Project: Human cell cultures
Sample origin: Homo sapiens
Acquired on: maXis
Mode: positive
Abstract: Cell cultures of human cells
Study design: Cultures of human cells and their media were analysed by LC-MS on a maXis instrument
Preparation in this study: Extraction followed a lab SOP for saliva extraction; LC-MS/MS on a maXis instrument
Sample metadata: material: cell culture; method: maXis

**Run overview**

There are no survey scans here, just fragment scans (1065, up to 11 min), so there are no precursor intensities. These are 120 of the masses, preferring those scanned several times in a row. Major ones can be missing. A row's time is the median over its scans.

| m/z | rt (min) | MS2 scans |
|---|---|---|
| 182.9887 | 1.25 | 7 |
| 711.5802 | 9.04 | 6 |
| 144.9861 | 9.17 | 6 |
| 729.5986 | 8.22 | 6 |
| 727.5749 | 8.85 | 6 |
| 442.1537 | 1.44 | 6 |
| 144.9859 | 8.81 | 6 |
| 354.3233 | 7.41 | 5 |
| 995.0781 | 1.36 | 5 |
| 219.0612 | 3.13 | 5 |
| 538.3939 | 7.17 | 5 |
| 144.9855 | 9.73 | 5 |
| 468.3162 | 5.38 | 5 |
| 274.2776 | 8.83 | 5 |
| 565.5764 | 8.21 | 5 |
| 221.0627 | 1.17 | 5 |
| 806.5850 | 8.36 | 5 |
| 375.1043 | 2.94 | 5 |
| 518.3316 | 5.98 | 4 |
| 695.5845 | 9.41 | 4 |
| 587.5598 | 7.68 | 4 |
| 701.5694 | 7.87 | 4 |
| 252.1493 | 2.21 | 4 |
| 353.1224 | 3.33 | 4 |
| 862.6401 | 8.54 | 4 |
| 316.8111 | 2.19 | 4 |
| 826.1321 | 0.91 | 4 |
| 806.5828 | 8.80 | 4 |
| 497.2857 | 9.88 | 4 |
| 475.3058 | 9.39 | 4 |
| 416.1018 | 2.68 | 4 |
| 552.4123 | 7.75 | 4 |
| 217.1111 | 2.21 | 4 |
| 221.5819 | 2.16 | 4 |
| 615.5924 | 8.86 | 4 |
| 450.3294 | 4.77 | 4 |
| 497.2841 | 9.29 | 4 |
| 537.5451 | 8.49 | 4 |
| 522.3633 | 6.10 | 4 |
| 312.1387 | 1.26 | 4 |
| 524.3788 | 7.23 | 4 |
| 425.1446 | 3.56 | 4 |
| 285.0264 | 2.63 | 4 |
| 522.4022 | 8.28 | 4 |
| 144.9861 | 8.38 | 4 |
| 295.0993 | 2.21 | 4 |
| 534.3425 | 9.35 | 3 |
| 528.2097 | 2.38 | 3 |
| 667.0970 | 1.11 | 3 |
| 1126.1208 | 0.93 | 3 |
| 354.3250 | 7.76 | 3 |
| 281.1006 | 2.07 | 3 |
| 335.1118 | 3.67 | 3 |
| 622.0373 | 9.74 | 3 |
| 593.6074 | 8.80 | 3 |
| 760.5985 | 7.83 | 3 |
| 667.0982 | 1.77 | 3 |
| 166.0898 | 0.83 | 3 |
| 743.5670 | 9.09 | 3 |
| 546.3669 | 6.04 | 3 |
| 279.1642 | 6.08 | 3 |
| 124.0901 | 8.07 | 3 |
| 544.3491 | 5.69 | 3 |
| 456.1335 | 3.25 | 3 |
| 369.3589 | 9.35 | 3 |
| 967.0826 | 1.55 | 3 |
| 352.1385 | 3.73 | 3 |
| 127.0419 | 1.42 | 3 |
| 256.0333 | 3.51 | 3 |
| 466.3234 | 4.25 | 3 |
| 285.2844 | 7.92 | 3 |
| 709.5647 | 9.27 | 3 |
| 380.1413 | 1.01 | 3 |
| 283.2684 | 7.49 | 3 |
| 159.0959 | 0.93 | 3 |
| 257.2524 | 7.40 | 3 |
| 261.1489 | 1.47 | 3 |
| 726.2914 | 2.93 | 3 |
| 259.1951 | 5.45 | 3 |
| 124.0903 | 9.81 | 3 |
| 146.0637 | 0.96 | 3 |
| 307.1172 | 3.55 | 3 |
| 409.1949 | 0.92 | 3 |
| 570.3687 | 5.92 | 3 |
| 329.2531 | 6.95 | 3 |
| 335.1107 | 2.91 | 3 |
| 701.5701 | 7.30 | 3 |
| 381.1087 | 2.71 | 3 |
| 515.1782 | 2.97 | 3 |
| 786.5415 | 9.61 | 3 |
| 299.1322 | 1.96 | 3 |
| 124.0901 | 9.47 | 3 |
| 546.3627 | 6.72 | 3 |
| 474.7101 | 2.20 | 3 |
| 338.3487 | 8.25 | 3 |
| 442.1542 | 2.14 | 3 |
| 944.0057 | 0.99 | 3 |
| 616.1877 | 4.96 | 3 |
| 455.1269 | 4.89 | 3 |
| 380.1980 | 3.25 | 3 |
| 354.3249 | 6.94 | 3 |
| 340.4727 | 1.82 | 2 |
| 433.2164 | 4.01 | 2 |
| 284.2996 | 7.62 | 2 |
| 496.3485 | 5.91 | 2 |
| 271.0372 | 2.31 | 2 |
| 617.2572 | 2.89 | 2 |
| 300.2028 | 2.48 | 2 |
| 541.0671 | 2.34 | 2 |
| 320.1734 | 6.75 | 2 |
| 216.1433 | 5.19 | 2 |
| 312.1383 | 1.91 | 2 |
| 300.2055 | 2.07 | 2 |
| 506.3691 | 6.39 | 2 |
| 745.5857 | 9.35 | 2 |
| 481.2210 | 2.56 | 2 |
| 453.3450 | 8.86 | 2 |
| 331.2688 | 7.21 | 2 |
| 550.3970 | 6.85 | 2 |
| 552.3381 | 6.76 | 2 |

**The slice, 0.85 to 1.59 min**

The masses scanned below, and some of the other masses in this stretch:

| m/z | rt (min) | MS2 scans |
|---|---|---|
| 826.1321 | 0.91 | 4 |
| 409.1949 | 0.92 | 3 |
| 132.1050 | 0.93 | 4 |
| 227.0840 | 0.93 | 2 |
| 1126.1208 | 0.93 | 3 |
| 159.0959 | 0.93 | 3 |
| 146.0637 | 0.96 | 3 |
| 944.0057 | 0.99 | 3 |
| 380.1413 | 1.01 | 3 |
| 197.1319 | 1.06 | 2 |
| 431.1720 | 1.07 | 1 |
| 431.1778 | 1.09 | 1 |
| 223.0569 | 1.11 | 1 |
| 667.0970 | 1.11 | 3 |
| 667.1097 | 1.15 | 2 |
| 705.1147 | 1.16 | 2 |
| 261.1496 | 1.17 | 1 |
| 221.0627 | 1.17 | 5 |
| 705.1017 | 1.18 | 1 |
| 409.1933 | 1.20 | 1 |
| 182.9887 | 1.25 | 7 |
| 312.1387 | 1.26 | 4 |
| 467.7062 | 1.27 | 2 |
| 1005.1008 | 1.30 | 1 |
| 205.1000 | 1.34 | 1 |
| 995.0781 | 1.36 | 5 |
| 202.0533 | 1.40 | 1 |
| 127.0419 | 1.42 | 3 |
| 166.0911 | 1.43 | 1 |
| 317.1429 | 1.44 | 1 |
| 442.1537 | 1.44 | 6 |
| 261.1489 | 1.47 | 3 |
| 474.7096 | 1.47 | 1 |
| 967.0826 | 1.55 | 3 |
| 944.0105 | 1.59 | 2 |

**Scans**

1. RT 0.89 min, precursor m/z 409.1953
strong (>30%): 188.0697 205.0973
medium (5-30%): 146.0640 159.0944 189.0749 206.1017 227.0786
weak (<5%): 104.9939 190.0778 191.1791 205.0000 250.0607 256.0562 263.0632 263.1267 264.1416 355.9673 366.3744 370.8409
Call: Ion formula C22H25N4O4+; adduct and structure open. Likely class: Indoles and derivatives.
Peaks:
205.0973 C11H13N2O2+
227.0786 C8H11N4O4+
250.0607 C14H8N3O2+

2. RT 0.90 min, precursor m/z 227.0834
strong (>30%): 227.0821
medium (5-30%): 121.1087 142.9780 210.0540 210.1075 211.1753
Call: Ion formula C11H12N2NaO2+; adduct and structure open. This ion alone may not settle the call.

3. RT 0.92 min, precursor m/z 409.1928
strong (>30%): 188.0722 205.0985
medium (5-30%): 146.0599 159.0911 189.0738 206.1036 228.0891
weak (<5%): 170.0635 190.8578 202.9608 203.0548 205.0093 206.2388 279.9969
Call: Ion formula C22H25N4O4+; adduct and structure open. Likely class: Indoles and derivatives.
Peaks:
146.0599 C9H8NO+
159.0911 C10H11N2+
188.0722 C11H10NO2+
205.0985 C11H13N2O2+

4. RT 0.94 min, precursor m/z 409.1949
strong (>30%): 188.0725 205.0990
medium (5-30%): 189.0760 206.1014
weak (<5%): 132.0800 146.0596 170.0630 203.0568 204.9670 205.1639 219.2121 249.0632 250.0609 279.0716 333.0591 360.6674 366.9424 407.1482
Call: Ion formula C22H25N4O4+; adduct and structure open. Likely class: Indoles and derivatives.
Peaks:
188.0725 C11H10NO2+
205.0990 C11H13N2O2+

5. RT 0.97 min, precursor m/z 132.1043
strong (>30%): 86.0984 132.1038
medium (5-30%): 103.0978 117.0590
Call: Tentative composition C6H14NO2+. This scan alone may not settle the call.
Peaks:
86.0984 C5H12N+
132.1038 C6H14NO2+ precursor
Candidates for C6H13NO2 [M+H]+, with the chance of each:
10% Isoleucine, CCC(C)C(N)C(=O)O
4% Leucine, CC(C)CC(N)C(=O)O
86% something else

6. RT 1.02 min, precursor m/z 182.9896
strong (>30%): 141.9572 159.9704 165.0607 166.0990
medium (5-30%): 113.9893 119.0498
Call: Likely inorganic or metal-containing ion.

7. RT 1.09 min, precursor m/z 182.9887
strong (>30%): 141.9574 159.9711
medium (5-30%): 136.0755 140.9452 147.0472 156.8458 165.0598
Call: Likely inorganic or metal-containing ion.

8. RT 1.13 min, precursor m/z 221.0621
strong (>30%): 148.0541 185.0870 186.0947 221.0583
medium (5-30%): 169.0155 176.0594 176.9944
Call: Ion formula C10H10ClN4+; adduct and structure open. This scan alone may not settle the call. Much of the strong signal is not assigned to this ion.

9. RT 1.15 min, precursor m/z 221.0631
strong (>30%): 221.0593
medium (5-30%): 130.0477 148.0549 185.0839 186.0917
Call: Ion C10H10ClN4+, likely [M+H]+ of C10H9ClN4; structure open. This scan alone may not settle the call.
Peaks:
185.0839 C10H9N4+
221.0593 C10H10ClN4+ precursor

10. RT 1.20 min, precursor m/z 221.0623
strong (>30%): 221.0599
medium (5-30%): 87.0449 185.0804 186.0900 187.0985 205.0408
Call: Ion formula C10H10ClN4+; adduct and structure open. This scan alone may not settle the call.

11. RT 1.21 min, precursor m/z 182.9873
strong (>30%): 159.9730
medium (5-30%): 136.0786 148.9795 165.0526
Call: Tentative composition C9H4NaOS+. This scan alone may not settle the call. Much of the strong signal is not assigned to this ion.

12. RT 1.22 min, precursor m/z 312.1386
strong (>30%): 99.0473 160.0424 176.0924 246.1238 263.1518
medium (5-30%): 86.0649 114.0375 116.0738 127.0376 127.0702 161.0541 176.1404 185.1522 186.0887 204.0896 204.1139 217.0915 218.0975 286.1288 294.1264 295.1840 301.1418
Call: Losses from the precursor: H2O to 294.1264. No formula scored well. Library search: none.

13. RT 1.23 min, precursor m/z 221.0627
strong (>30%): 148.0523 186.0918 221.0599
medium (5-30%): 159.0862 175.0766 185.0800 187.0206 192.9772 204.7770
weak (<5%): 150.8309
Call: Ion formula C10H10ClN4+; adduct and structure open. This scan alone may not settle the call.

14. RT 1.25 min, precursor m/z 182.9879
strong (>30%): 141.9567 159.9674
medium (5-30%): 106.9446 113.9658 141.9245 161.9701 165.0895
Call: Likely inorganic or metal-containing ion.

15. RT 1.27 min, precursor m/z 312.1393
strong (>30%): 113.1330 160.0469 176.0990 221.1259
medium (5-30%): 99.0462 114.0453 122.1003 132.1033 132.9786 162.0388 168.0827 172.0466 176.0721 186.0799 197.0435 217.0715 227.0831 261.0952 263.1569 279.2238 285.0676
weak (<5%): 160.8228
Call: By mass alone: 113.1330 C8H17+, 99.0462 C5H7O2+. No formula scored well. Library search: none.

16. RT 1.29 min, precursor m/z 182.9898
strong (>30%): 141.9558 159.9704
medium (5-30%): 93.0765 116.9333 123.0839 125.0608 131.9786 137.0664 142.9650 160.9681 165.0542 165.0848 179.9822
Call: Tentative composition C9H4NaOS+. This scan alone may not settle the call. Much of the strong signal is not assigned to this ion.

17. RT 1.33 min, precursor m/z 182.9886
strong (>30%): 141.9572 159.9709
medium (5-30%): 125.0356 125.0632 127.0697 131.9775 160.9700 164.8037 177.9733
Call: Likely inorganic or metal-containing ion.

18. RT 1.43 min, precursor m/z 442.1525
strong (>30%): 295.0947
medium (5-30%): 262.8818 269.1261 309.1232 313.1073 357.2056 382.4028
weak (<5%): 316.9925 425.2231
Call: [M+H]+ of C19H19N7O6; best candidate, uncertain: folic acid, Nc1nc(=O)c2nc(CNc3ccc(C(=O)NC(CCC(=O)O)C(=O)O)cc3)cnc2[nH]1. Likely class: Carboxylic acids and derivatives.
Candidates for C19H19N7O6 [M+H]+, with the chance of each:
62% folic acid, Nc1nc(=O)c2nc(CNc3ccc(C(=O)NC(CCC(=O)O)C(=O)O)cc3)cnc2[nH]1
3% Nc1nc2ncc(NCc3ccc(C(=O)NC(CCC(=O)O)C(=O)O)cc3)nc2c(=O)[nH]1
3% Cc1nc2nc(N)[nH]c(=O)c2nc1Nc1ccc(C(=O)NC(CCC(=O)O)C(=O)O)cc1
32% something else

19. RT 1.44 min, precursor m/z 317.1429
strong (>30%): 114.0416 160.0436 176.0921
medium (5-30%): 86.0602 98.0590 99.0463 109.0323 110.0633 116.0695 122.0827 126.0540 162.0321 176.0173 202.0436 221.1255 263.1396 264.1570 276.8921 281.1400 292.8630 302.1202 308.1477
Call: By mass alone: 116.0695 C5H10NO2+, 86.0602 C4H8NO+. No formula scored well. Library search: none.

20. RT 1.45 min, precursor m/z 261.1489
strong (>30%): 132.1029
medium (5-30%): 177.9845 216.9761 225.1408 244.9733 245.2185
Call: Tentative composition C11H21N2O5+. This scan alone may not settle the call.
Peaks:
132.1029 C6H14NO2+
Candidates for C11H20N2O5 [M+H]+, with the chance of each:
20% gamma-Glutamylleucine, CC(C)CC(NC(=O)CCC(N)C(=O)O)C(=O)O
3% gamma-Glu-Ile, CCC(C)C(NC(=O)CCC(N)C(=O)O)C(=O)O
3% 2-[[(4S)-4-amino-4-carboxybutanoyl]amino]hexanoic acid, CCCCC(NC(=O)CCC(N)C(=O)O)C(=O)O
74% something else

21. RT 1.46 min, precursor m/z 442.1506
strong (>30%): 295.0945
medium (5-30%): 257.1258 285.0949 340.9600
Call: [M+H]+ of C19H19N7O6; best candidate, uncertain: folic acid, Nc1nc(=O)c2nc(CNc3ccc(C(=O)NC(CCC(=O)O)C(=O)O)cc3)cnc2[nH]1.
Peaks:
285.0949 C9H13N6O5+
Candidates for C19H19N7O6 [M+H]+, with the chance of each:
58% folic acid, Nc1nc(=O)c2nc(CNc3ccc(C(=O)NC(CCC(=O)O)C(=O)O)cc3)cnc2[nH]1
4% Nc1nc(N)c2nc(COc3ccc(C(=O)NC(CCC(=O)O)C(=O)O)cc3)cnc2n1
38% something else

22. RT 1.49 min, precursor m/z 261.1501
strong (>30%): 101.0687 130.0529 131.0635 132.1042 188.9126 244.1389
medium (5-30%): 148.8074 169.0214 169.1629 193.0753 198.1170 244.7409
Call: Losses from the precursor: C5H7NO3 to 132.1042. No formula scored well. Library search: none.

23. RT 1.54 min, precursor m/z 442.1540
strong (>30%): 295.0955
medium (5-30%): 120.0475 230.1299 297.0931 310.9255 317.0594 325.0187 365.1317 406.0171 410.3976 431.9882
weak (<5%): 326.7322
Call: [M+H]+ of C19H19N7O6; best candidate, uncertain: folic acid, Nc1nc(=O)c2nc(CNc3ccc(C(=O)NC(CCC(=O)O)C(=O)O)cc3)cnc2[nH]1. Likely class: Carboxylic acids and derivatives.
Peaks:
230.1299 C13H16N3O+
297.0931 C10H13N6O5+
Candidates for C19H19N7O6 [M+H]+, with the chance of each:
64% folic acid, Nc1nc(=O)c2nc(CNc3ccc(C(=O)NC(CCC(=O)O)C(=O)O)cc3)cnc2[nH]1
36% something else

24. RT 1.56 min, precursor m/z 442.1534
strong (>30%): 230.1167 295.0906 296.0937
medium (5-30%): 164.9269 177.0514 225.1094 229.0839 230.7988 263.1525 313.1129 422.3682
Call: [M+H]+ of C19H19N7O6; best candidate, uncertain: folic acid, Nc1nc(=O)c2nc(CNc3ccc(C(=O)NC(CCC(=O)O)C(=O)O)cc3)cnc2[nH]1. Likely class: Carboxylic acids and derivatives.
Peaks:
295.0906 C13H15N2O6+
Candidates for C19H19N7O6 [M+H]+, with the chance of each:
62% folic acid, Nc1nc(=O)c2nc(CNc3ccc(C(=O)NC(CCC(=O)O)C(=O)O)cc3)cnc2[nH]1
38% something else

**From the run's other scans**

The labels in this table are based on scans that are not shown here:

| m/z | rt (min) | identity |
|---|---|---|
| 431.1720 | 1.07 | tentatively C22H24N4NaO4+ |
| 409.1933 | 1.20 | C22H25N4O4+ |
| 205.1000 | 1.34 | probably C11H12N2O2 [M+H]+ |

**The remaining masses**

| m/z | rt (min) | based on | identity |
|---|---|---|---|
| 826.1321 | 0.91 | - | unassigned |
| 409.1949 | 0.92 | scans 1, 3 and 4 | C22H25N4O4+ |
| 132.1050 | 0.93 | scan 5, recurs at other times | tentatively C6H14NO2+ (perhaps background, or a peak's tail) |
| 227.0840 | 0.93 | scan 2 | probably C11H12N2NaO2+ |
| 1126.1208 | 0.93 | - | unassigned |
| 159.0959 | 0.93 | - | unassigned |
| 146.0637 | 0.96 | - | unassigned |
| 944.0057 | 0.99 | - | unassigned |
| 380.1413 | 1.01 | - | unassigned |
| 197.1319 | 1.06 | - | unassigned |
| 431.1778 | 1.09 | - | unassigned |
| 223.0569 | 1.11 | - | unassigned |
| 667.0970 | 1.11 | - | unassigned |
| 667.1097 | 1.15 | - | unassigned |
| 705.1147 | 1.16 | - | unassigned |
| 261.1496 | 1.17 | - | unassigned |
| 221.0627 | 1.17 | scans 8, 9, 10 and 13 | probably C10H9ClN4 [M+H]+ |
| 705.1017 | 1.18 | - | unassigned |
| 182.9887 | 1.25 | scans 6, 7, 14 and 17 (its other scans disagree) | probably an inorganic or metal-containing ion |
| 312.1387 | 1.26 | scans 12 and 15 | unassigned |
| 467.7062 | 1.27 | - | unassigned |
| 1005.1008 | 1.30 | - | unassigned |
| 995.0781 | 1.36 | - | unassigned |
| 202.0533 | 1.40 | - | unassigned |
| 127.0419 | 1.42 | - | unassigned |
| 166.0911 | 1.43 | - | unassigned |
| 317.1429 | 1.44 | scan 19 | unassigned |
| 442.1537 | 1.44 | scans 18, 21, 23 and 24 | tentatively folic acid, C19H19N7O6 [M+H]+ |
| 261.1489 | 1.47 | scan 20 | tentatively C11H21N2O5+ |
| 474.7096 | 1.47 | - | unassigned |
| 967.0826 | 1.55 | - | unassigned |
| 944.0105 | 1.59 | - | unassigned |